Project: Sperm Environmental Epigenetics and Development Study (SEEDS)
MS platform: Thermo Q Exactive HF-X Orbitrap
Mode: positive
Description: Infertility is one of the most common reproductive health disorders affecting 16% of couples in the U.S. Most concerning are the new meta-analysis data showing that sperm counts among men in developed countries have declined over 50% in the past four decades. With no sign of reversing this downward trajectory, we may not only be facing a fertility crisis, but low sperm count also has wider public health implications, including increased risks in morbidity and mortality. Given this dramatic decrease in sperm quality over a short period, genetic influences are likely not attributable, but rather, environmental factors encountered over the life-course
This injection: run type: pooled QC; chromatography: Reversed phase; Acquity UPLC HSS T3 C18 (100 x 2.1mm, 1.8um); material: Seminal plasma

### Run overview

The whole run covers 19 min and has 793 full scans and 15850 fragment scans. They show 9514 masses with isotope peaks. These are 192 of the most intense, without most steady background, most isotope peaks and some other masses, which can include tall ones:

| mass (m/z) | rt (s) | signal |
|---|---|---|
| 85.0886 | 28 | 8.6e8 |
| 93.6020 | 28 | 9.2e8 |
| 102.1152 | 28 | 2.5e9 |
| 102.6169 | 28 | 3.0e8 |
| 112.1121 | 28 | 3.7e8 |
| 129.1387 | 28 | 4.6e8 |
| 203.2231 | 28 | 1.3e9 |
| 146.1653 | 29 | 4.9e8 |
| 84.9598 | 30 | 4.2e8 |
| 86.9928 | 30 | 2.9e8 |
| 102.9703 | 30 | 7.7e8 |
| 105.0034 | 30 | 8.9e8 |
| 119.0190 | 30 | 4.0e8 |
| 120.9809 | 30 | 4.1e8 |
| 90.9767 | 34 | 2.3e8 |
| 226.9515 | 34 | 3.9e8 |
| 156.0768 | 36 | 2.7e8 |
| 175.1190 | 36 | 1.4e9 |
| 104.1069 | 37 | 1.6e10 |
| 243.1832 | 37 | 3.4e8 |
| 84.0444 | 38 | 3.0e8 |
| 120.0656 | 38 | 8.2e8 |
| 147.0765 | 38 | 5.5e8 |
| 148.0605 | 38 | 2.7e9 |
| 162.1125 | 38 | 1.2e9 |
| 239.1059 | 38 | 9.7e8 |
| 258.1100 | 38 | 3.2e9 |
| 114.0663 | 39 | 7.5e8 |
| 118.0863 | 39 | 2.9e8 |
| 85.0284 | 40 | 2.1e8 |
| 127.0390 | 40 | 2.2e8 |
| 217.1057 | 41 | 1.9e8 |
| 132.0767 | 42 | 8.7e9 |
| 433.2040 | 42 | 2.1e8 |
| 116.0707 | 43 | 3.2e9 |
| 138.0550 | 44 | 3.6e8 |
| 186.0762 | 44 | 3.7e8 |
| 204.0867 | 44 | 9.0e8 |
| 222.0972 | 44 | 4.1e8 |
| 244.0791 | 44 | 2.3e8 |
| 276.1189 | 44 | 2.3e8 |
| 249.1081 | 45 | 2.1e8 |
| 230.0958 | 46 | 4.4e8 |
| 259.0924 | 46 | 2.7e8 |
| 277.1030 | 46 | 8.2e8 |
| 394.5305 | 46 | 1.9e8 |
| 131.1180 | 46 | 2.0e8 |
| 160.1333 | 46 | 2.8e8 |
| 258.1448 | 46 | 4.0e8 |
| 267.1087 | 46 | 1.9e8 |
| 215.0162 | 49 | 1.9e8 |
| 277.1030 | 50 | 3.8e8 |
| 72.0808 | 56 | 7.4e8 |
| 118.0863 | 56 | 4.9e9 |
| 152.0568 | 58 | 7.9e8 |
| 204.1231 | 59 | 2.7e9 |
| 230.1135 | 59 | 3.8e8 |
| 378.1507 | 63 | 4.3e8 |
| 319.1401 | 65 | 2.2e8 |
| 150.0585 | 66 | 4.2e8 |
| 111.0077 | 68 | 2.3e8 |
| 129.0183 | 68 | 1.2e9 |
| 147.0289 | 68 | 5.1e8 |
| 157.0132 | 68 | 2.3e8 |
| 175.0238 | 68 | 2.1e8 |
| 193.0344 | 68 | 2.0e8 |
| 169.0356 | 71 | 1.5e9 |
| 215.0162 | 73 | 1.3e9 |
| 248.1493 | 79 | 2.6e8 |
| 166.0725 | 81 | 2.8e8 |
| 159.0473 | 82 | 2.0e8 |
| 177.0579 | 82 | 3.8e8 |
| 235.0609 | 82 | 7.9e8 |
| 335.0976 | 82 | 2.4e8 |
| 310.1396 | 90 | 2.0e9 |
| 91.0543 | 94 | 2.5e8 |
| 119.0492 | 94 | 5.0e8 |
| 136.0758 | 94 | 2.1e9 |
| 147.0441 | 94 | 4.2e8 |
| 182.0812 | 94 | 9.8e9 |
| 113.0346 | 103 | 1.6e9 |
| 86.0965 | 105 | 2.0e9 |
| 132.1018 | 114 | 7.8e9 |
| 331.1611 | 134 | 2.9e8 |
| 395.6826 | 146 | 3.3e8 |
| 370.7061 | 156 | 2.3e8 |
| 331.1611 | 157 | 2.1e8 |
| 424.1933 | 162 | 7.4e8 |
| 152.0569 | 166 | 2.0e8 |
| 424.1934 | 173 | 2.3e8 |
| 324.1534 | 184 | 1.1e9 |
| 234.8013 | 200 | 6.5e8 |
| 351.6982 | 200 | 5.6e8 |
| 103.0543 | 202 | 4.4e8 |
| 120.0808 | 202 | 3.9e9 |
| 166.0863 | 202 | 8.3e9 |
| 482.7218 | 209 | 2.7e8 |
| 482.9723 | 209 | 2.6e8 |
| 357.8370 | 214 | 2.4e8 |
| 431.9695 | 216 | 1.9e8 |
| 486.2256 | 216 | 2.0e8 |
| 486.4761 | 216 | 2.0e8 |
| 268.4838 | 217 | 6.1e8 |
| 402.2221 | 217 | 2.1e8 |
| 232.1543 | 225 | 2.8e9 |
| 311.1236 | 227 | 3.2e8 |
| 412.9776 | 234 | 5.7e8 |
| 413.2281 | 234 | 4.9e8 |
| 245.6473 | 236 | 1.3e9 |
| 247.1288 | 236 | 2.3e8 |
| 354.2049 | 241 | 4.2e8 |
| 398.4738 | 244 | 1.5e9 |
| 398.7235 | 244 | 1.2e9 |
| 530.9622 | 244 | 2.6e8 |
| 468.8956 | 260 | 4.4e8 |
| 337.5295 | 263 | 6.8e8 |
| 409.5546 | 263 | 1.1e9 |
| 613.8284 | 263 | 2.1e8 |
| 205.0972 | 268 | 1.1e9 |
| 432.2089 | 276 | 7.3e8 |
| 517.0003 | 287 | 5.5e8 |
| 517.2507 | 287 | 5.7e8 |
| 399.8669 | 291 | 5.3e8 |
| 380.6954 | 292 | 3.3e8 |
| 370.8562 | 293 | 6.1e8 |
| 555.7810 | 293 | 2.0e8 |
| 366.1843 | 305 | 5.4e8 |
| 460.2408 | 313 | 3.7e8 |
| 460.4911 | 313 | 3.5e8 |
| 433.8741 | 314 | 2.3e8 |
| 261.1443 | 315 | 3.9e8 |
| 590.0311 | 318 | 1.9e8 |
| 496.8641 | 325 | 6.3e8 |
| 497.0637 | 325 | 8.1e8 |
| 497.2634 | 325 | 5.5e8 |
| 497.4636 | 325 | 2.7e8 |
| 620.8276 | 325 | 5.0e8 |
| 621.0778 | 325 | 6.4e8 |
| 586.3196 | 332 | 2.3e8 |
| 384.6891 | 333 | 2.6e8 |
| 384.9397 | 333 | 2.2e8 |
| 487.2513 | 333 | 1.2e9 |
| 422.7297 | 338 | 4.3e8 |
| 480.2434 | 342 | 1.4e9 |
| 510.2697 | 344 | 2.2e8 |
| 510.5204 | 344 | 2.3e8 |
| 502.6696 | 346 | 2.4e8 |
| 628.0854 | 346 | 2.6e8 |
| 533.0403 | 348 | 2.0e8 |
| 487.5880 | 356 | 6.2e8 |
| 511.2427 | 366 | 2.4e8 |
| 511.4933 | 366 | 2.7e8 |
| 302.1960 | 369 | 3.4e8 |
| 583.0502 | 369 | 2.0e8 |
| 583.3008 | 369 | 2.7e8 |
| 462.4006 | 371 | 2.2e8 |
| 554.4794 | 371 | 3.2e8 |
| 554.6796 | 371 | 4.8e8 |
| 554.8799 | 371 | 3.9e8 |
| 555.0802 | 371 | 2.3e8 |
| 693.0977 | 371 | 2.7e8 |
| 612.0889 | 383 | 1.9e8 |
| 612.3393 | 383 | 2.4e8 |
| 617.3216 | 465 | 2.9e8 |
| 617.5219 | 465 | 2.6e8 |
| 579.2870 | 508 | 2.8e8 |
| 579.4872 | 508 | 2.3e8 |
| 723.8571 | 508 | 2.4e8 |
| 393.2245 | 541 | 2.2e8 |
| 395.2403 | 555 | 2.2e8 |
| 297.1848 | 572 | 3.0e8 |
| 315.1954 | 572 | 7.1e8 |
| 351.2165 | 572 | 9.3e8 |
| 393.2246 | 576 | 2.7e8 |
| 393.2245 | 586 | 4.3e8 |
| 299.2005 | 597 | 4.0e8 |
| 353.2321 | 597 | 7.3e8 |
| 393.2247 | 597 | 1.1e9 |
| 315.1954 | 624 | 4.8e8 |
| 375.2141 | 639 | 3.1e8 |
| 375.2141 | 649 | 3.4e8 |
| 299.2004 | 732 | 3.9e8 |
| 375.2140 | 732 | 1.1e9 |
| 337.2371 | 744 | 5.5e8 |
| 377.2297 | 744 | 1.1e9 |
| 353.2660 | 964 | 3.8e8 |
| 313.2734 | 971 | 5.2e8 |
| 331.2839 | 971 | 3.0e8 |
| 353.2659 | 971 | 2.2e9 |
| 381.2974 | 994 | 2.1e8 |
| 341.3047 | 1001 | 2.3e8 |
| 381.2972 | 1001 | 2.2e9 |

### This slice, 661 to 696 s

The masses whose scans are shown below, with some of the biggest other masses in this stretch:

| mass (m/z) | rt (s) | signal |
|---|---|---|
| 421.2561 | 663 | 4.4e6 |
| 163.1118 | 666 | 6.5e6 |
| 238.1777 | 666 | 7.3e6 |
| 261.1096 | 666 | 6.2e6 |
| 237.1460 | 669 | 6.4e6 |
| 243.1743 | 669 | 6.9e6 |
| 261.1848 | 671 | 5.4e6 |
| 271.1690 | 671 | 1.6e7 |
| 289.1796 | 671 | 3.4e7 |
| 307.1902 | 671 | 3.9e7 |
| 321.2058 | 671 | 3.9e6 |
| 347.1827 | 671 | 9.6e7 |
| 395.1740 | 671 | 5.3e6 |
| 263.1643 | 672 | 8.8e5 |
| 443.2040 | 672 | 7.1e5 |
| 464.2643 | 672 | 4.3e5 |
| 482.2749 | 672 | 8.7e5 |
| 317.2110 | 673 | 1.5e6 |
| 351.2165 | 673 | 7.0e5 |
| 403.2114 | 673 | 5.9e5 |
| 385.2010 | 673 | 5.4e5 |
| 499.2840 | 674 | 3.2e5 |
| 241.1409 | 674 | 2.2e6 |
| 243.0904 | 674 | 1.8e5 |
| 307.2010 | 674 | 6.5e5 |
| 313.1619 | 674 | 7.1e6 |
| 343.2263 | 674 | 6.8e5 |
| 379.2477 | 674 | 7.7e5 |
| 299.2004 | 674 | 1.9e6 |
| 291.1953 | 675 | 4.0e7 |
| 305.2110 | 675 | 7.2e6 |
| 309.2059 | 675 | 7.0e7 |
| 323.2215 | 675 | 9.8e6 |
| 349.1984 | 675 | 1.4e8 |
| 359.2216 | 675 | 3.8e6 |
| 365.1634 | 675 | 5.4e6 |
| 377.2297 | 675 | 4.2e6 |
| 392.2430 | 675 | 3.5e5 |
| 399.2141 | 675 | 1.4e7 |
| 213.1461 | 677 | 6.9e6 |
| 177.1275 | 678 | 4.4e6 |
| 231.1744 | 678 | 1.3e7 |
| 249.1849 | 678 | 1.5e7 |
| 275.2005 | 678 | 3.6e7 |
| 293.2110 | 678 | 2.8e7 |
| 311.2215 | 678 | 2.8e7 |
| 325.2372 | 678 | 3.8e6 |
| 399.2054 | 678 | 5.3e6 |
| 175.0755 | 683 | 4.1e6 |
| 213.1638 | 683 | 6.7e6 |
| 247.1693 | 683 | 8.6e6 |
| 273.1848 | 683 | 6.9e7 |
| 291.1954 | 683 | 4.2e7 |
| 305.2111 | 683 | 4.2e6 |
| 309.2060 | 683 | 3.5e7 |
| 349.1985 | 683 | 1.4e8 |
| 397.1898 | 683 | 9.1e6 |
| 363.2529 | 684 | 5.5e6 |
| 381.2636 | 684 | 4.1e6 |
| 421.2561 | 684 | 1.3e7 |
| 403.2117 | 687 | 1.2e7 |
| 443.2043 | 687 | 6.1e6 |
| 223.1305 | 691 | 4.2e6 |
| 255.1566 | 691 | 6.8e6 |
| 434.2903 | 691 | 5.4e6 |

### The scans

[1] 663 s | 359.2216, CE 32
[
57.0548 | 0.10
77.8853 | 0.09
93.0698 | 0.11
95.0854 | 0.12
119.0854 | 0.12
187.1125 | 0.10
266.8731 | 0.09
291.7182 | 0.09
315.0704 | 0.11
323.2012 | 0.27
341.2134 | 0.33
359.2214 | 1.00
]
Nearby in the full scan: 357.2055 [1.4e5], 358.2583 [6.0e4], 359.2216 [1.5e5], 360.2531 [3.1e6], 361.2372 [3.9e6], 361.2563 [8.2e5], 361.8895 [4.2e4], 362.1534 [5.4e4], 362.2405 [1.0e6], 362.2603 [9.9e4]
Composition C22H31O4+; not identified further.

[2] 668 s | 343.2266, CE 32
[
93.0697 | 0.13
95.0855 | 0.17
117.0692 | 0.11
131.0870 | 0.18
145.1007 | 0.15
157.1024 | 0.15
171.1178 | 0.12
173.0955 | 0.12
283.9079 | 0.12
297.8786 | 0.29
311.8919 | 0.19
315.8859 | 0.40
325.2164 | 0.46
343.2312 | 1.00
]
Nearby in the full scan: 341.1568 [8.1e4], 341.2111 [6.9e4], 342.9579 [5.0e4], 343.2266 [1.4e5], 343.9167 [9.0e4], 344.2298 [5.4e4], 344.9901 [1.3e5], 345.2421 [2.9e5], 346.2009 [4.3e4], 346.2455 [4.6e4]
Precursor loses H2O to 325.2164. By mass alone: 95.0855 C7H11+, 93.0697 C7H9+.

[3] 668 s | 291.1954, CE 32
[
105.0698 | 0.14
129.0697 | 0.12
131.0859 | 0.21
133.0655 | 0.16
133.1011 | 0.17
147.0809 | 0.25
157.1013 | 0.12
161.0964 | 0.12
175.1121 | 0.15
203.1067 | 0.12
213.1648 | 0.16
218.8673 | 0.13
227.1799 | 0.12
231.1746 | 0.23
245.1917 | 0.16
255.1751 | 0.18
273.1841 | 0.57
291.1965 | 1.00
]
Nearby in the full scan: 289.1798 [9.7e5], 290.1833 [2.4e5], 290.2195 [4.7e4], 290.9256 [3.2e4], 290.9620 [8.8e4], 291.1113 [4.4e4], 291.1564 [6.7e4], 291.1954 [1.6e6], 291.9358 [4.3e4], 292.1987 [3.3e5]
Composition C18H27O3+; not identified further. (p = 1.00).
Peak formulas, by exact mass: 105.0698 C8H9+ | 129.0697 C10H9+ | 131.0859 C10H11+ | 133.0655 C9H9O+ | 133.1011 C10H13+ | 147.0809 C10H11O+ | 157.1013 C12H13+ | 161.0964 C11H13O+ | 175.1121 C12H15O+ | 203.1067 C13H15O2+ loss of C5H12O | 213.1648 C16H21+ loss of C2H6O3 | 227.1799 C17H23+ loss of CH2O2 + H2O | 231.1746 C16H23O+ loss of C2H4O2 | 255.1751 C18H23O+ loss of 2 H2O | 291.1965 C18H27O3+ precursor

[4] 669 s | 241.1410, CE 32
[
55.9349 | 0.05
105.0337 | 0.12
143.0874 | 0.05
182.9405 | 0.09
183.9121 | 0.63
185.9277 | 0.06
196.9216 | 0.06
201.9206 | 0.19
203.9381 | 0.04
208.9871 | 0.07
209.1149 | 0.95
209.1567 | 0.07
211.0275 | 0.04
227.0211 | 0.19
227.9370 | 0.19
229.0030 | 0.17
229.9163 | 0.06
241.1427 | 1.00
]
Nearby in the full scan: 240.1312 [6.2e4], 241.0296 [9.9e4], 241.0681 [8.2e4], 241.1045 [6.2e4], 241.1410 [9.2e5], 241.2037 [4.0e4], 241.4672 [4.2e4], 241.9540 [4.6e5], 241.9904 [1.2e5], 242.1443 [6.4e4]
Tentative composition C11H22NaO4+. A better scan would help confirm this.

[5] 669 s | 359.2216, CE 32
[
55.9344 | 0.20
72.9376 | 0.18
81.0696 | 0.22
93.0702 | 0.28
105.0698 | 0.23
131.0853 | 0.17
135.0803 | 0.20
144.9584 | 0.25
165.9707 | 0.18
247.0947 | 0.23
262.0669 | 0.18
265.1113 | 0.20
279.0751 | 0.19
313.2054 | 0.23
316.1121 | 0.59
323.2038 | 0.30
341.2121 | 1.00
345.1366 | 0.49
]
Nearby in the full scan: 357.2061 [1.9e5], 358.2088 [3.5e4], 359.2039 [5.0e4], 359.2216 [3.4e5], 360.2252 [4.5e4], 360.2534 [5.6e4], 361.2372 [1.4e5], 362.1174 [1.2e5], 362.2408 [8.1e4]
Composition C22H31O4+; not identified further.

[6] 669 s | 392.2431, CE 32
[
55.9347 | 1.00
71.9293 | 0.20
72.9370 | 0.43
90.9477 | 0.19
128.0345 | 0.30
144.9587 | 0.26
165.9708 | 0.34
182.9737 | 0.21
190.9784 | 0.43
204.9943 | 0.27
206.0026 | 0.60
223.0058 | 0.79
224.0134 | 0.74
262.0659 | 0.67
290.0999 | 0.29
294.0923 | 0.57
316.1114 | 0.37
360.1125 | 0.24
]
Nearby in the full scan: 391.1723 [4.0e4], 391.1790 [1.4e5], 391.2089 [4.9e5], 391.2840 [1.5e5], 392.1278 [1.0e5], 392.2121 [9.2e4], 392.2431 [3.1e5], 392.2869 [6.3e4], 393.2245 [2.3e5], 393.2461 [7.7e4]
Tentative composition C22H34NO5+. A better scan would help confirm this. Some main peaks are unassigned, so the spectrum may be mixed.

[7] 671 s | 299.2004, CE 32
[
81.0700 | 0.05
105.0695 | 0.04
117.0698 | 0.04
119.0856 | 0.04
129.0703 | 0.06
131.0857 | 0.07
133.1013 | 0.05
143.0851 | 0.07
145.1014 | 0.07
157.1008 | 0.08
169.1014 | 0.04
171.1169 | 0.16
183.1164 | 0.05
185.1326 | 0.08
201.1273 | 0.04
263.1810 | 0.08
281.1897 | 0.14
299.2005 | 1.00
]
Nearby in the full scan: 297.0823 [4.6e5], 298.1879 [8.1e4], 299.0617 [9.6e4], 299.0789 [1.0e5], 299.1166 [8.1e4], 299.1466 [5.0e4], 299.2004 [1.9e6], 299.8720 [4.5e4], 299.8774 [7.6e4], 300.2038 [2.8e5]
Composition C20H27O2+; not identified further. (p = 1.00).
Peak formulas, by exact mass: 81.0700 C6H9+ | 105.0695 C8H9+ | 117.0698 C9H9+ | 119.0856 C9H11+ | 129.0703 C10H9+ | 131.0857 C10H11+ | 133.1013 C10H13+ | 143.0851 C11H11+ | 145.1014 C11H13+ | 157.1008 C12H13+ | 169.1014 C13H13+ | 171.1169 C13H15+ | 183.1164 C14H15+ | 185.1326 C14H17+ | 201.1273 C14H17O+ loss of C6H10O | 281.1897 C20H25O+ loss of H2O | 299.2005 C20H27O2+ precursor

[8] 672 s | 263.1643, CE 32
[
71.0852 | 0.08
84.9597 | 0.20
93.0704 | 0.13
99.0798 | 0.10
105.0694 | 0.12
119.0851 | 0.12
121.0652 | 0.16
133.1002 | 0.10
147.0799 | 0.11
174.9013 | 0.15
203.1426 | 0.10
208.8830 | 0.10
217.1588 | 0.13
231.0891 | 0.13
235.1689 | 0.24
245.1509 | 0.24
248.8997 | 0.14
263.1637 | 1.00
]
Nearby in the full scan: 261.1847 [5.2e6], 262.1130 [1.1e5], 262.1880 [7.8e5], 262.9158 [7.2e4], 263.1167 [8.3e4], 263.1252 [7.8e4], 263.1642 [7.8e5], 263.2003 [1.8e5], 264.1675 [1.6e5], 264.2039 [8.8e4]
Composition C16H23O3+; not identified further. (p = 1.00).
Peak formulas, by exact mass: 71.0852 C5H11+ | 93.0704 C7H9+ | 99.0798 C6H11O+ | 105.0694 C8H9+ | 119.0851 C9H11+ | 121.0652 C8H9O+ | 147.0799 C10H11O+ | 203.1426 C14H19O+ loss of C2H4O2 | 217.1588 C15H21O+ loss of CH2O2 | 235.1689 C15H23O2+ loss of CO | 263.1637 C16H23O3+ precursor

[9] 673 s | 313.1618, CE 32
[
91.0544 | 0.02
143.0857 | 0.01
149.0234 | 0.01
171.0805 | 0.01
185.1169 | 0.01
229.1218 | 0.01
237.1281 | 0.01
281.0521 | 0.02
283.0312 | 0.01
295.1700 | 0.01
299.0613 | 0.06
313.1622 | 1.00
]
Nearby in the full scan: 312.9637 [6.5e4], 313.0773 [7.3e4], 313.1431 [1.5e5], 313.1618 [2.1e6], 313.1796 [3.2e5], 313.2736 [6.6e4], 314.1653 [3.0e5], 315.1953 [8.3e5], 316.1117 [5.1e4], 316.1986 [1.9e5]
By mass alone: 143.0857 C11H11+, 91.0544 C7H7+. Possible markers: 91.0544 (benzyl or tropylium).

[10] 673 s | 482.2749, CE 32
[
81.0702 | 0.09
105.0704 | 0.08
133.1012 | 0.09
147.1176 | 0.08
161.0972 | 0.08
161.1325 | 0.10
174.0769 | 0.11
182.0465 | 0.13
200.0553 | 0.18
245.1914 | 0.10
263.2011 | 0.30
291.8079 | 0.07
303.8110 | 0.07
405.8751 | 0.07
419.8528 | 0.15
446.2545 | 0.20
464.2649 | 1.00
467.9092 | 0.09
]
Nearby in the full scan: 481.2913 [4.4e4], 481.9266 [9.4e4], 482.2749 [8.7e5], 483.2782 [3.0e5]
Likely formula C25H39NO8 ([M+H]+, ion C25H40NO8+). (p = 0.83).
Peak formulas, by exact mass: 81.0702 C6H9+ | 105.0704 C8H9+ | 133.1012 C10H13+ | 147.1176 C11H15+ | 161.0972 C11H13O+ | 161.1325 C12H17+ | 174.0769 C7H12NO4+ | 200.0553 C8H10NO5+ | 263.2011 C17H27O2+ | 446.2545 C25H36NO6+ loss of 2 H2O | 464.2649 C25H38NO7+ loss of H2O

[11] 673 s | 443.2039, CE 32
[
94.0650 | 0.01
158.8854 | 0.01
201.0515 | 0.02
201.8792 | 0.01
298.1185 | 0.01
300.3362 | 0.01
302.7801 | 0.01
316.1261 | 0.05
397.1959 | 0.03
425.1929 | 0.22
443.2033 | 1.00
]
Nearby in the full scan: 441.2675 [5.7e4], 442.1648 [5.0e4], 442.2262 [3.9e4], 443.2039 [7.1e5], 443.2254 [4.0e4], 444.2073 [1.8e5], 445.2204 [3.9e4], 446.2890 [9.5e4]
Precursor loses H2O to 425.1929. Tentative formulas, best first: C20H31N2O9+, score 0.30.

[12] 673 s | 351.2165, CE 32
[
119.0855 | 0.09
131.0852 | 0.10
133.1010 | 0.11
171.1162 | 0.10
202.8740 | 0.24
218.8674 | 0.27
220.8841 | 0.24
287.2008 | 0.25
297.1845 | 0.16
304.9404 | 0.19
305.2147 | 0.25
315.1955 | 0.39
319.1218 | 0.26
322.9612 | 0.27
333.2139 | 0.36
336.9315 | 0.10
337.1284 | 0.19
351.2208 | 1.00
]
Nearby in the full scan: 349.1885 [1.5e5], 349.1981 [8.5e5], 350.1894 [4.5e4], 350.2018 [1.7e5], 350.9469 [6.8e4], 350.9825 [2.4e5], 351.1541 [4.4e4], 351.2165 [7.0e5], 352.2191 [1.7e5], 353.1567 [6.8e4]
Precursor loses 2 H2O to 315.1955, 3 H2O to 297.1845, CH2O2 + H2O to 287.2008. By mass alone: 133.1010 C10H13+, 131.0852 C10H11+, 119.0855 C9H11+.

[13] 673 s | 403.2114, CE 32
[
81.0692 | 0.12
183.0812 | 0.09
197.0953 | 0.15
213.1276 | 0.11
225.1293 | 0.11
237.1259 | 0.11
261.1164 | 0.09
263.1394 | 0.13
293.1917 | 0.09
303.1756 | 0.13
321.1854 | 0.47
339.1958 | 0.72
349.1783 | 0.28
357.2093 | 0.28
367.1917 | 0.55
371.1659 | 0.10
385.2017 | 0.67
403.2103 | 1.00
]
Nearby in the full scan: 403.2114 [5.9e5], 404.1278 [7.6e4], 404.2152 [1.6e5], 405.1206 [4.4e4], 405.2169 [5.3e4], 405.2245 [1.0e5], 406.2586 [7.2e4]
Composition C23H31O6+; not identified further. (p = 0.99).
Peak formulas, by exact mass: 81.0692 C6H9+ | 183.0812 C13H11O+ | 197.0953 C14H13O+ | 213.1276 C15H17O+ | 303.1756 C22H23O+ | 321.1854 C22H25O2+ | 339.1958 C22H27O3+ loss of CH2O2 + H2O | 367.1917 C23H27O4+ loss of 2 H2O | 385.2017 C23H29O5+ loss of H2O | 403.2103 C23H31O6+ precursor

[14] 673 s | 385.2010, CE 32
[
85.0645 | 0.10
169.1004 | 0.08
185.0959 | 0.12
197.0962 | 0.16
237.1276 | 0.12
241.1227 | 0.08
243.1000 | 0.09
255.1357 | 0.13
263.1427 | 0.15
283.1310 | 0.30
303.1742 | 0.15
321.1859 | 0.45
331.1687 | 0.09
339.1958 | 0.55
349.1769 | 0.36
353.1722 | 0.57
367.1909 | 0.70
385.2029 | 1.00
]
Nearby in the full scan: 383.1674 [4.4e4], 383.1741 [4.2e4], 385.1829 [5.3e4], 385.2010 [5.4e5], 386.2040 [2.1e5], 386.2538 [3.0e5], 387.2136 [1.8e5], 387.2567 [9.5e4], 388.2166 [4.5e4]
Composition C23H29O5+; not identified further. (p = 0.99).
Peak formulas, by exact mass: 85.0645 C5H9O+ | 169.1004 C13H13+ | 185.0959 C13H13O+ | 197.0962 C14H13O+ | 237.1276 C17H17O+ | 241.1227 C16H17O2+ | 263.1427 C19H19O+ | 303.1742 C22H23O+ | 321.1859 C22H25O2+ loss of CH2O2 + H2O | 331.1687 C23H23O2+ loss of 3 H2O | 339.1958 C22H27O3+ loss of CH2O2 | 367.1909 C23H27O4+ loss of H2O | 385.2029 C23H29O5+ precursor

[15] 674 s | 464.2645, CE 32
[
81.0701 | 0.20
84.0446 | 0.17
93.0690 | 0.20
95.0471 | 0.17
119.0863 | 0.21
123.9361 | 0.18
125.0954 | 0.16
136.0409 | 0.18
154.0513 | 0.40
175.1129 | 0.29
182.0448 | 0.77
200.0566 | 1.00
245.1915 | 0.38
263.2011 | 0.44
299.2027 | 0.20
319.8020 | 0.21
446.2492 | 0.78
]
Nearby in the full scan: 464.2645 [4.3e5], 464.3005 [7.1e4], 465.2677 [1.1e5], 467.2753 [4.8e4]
Appears at about the same time as scan 10, and together they fit one molecule, C25H39NO8, as [M+H]+ there and [M+H-H2O]+ here. That would make the ion C25H38NO7+.

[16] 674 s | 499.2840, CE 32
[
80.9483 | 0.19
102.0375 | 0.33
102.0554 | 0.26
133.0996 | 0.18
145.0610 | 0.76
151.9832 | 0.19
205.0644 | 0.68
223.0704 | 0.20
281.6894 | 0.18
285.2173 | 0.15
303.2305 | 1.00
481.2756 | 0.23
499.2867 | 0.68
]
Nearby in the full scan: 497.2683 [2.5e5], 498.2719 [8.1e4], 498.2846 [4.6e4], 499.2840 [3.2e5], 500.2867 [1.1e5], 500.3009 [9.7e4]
Tentative composition C25H43N2O6S+. (p = 0.75).
Peak formulas, by exact mass: 102.0375 C4H8NS+ | 102.0554 C4H8NO2+ | 145.0610 C5H9N2O3+ | 285.2173 C15H29N2O3+ | 499.2867 C25H43N2O6S+ precursor

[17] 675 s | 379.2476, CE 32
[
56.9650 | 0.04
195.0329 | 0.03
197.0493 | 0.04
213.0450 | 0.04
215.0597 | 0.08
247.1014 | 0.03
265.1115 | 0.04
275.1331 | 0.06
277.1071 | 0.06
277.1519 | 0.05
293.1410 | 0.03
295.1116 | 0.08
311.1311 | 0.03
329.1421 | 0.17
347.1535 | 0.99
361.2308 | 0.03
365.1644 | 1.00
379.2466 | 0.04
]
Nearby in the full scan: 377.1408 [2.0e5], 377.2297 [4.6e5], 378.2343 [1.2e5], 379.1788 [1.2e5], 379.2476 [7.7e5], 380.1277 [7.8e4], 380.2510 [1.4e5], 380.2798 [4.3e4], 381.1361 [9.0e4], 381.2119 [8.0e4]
Composition C22H35O5+; not identified further. A better scan would help confirm this. Some main peaks are unassigned, so the spectrum may be mixed.

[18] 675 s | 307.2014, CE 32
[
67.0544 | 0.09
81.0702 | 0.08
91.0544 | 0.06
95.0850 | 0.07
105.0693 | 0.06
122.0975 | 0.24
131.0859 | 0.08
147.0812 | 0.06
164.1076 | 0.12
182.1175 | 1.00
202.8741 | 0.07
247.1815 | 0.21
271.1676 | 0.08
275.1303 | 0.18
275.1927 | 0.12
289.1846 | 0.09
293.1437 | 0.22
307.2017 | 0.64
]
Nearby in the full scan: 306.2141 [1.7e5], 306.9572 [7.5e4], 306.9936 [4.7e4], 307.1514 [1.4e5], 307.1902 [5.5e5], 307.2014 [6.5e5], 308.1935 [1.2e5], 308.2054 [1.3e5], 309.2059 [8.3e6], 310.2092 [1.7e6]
Tentative composition C17H27N2O3+. A better scan would help confirm this. (p = 0.74) The spectrum may be mixed.
Peak formulas, by exact mass: 67.0544 C5H7+ | 81.0702 C6H9+ | 91.0544 C7H7+ | 95.0850 C7H11+ | 105.0693 C8H9+ | 131.0859 C10H11+ | 147.0812 C10H11O+ | 164.1076 C10H14NO+ | 182.1175 C10H16NO2+ | 247.1815 C15H23N2O+ loss of C2H4O2 | 307.2017 C17H27N2O3+ precursor

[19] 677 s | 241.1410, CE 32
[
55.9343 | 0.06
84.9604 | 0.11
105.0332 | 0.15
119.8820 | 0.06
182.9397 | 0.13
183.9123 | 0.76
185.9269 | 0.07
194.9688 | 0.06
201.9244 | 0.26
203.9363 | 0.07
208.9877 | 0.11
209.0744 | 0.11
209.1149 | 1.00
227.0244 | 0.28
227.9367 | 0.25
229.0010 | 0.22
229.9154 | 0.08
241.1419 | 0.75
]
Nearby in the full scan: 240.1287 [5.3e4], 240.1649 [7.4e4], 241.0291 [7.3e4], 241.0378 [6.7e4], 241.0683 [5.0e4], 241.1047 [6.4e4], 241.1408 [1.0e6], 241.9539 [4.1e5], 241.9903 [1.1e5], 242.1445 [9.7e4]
Precursor loses CH4O to 209.1149.

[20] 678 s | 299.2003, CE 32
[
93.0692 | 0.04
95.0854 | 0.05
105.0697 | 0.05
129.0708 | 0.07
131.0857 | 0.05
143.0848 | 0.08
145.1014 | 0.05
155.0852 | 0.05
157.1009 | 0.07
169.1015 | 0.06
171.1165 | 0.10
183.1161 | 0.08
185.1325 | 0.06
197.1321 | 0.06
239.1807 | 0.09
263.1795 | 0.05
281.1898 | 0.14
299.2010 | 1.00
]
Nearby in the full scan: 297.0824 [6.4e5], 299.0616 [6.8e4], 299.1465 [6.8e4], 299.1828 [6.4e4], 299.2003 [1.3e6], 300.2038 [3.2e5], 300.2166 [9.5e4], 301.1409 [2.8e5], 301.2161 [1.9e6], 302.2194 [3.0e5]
Composition C20H27O2+; not identified further. (p = 1.00).
Candidates for C20H30O4 [M+H-2H2O]+, with the chance of each: 0.12 Prostaglandin J2, CCCCCC(O)C=CC1C(=O)C=CC1CC=CCCCC(=O)O | 0.88 other
Peak formulas, by exact mass: 93.0692 C7H9+ | 95.0854 C7H11+ | 105.0697 C8H9+ | 129.0708 C10H9+ | 131.0857 C10H11+ | 143.0848 C11H11+ | 145.1014 C11H13+ | 155.0852 C12H11+ | 157.1009 C12H13+ | 169.1015 C13H13+ | 171.1165 C13H15+ | 183.1161 C14H15+ | 185.1325 C14H17+ | 197.1321 C15H17+ | 263.1795 C20H23+ loss of 2 H2O | 281.1898 C20H25O+ loss of H2O | 299.2010 C20H27O2+ precursor

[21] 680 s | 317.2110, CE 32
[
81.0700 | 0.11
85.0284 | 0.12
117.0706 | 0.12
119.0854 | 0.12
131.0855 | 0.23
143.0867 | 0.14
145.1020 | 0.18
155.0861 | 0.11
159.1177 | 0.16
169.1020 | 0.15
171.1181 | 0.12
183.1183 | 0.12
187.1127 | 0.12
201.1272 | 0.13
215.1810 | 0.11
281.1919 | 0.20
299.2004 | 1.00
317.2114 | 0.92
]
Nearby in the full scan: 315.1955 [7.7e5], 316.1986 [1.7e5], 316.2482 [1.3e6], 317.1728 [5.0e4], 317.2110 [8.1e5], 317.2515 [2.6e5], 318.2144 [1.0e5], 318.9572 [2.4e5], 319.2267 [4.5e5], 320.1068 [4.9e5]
Composition C20H29O3+; not identified further. (p = 1.00).
Candidates, with the chance of each: 0.35 Prostaglandin E2, CCCCCC(O)C=CC1C(O)CC(=O)C1CC=CCCCC(=O)O as [M+H-2H2O]+ | 0.14 CCCCC=CC=CC1C(=O)CC(O)C1CC=CCCCC(=O)O as [M+H-H2O]+ | 0.12 Prostaglandin J2, CCCCCC(O)C=CC1C(=O)C=CC1CC=CCCCC(=O)O as [M+H-H2O]+ | 0.09 CCCCCC(O)C=CC1C(=O)CC2OC(=O)CCCC=CCC21 as [M+H-H2O]+ | 0.30 other
Peak formulas, by exact mass: 81.0700 C6H9+ | 85.0284 C4H5O2+ | 117.0706 C9H9+ | 119.0854 C9H11+ | 131.0855 C10H11+ | 145.1020 C11H13+ | 155.0861 C12H11+ | 159.1177 C12H15+ | 169.1020 C13H13+ | 187.1127 C13H15O+ | 201.1272 C14H17O+ | 299.2004 C20H27O2+ loss of H2O | 317.2114 C20H29O3+ precursor

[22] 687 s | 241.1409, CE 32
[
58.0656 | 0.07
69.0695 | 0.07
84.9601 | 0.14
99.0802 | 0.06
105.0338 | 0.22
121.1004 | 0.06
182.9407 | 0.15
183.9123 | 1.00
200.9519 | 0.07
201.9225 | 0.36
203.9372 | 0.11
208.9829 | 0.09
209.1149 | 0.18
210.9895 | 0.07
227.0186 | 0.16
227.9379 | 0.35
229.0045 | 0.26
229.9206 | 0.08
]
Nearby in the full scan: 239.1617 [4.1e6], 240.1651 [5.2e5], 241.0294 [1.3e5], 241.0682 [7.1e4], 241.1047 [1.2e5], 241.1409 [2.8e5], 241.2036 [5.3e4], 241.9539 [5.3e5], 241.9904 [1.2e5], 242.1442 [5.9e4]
By mass alone: 99.0802 C6H11O+, 69.0695 C5H9+, 58.0656 C3H8N+. The spectrum may be mixed.

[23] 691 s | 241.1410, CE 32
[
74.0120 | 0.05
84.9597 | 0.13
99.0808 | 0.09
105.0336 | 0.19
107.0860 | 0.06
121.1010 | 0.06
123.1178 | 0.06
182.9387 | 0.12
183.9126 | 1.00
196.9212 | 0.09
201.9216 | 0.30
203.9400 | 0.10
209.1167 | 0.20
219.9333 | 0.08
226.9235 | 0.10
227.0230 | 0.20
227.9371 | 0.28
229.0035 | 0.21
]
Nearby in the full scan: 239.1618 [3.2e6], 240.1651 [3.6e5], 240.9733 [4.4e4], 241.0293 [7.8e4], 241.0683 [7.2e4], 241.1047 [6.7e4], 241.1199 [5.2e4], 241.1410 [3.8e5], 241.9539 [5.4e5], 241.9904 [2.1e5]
By mass alone: 99.0808 C6H11O+.

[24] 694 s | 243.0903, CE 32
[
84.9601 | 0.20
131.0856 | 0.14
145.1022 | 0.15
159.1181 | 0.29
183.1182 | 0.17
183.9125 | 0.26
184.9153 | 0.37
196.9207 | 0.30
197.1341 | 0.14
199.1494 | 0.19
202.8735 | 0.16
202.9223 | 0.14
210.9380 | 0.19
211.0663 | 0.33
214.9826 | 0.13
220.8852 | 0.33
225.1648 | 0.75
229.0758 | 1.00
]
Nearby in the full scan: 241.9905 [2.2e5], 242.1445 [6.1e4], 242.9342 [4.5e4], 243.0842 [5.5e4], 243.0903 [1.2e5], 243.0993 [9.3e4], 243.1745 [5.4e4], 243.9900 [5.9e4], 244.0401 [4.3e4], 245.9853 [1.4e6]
By mass alone: 131.0856 C10H11+. The spectrum may be mixed.

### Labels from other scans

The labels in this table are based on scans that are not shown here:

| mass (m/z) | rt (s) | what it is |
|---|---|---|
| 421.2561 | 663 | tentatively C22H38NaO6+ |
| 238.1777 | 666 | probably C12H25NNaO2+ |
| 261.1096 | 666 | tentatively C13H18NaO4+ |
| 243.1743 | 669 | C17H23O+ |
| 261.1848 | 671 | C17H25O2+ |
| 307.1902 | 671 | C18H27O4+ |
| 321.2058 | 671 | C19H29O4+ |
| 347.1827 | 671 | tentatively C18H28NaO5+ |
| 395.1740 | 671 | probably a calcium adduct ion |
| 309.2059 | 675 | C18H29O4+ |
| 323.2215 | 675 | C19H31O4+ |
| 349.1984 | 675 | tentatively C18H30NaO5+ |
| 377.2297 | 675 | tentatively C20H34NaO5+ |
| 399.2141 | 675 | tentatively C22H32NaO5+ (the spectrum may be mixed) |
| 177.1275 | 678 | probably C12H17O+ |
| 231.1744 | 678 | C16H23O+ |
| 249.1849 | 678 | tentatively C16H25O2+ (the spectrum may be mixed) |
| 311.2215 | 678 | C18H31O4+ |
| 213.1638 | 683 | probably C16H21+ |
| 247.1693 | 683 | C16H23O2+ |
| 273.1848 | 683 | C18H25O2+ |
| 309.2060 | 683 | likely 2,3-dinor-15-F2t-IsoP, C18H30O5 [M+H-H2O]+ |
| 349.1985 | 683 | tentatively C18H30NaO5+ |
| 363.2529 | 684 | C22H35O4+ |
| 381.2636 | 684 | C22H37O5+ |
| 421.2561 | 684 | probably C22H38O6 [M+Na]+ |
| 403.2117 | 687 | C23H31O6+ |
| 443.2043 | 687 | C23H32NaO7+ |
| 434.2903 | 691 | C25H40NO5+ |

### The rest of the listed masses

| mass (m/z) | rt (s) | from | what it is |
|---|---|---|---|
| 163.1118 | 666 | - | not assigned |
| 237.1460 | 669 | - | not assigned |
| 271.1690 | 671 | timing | probably [M+H-2H2O]+ of the molecule that gives 307.1902 (C18H26O4) |
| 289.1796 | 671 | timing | probably [M+H-H2O]+ of the molecule that gives 307.1902 (C18H26O4) |
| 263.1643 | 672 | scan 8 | C16H23O3+ |
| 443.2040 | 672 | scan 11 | not assigned |
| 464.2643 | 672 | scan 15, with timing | probably [M+H-H2O]+ of the molecule that gives 482.2749 (C25H39NO8) |
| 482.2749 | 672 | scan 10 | probably C25H39NO8 [M+H]+ |
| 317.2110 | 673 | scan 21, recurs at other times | C20H29O3+ (perhaps background, or a peak's tail) |
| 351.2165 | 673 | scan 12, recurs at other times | not assigned (perhaps background, or a peak's tail) |
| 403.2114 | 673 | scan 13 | C23H31O6+ |
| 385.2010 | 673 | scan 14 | C23H29O5+ |
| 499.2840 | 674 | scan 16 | tentatively C25H43N2O6S+ |
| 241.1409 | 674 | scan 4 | tentatively C11H22NaO4+ |
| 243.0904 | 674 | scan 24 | not assigned |
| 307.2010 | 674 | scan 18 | tentatively C17H27N2O3+ (the spectrum may be mixed) |
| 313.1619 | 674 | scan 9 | not assigned |
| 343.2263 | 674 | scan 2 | not assigned |
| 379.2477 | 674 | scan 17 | probably C22H35O5+ (the spectrum may be mixed) |
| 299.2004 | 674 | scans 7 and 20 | C20H27O2+ |
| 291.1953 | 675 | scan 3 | C18H27O3+ |
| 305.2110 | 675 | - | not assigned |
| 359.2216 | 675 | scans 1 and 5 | probably C22H31O4+ |
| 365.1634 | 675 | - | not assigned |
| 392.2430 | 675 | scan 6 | tentatively C22H34NO5+ (the spectrum may be mixed) |
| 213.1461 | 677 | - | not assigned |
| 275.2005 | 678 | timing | probably [M+H-2H2O]+ of the molecule that gives 311.2215 (C18H30O4) |
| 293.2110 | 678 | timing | probably [M+H-H2O]+ of the molecule that gives 311.2215 (C18H30O4) |
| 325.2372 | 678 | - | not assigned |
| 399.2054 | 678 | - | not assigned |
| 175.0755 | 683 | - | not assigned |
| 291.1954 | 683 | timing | probably [M+H-2H2O]+ of the molecule that gives 309.2060 (likely 2,3-dinor-15-F2t-IsoP) |
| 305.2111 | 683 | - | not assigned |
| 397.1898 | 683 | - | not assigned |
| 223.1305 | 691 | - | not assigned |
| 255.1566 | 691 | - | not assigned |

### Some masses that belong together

- At 671 s, 3 masses probably come from one molecule, C18H26O4: 307.1902 [M+H]+, 289.1796 [M+H-H2O]+ and 271.1690 [M+H-2H2O]+.
- At 672 s, 2 masses probably come from one molecule, C25H39NO8: 482.2749 [M+H]+ and 464.2643 [M+H-H2O]+.
- At 678 s, 3 masses probably come from one molecule, C18H30O4: 311.2215 [M+H]+, 293.2110 [M+H-H2O]+ and 275.2005 [M+H-2H2O]+.
- At 683 s, 2 masses probably come from one molecule, likely 2,3-dinor-15-F2t-IsoP (C18H30O5): 309.2060 [M+H-H2O]+ and 291.1954 [M+H-2H2O]+.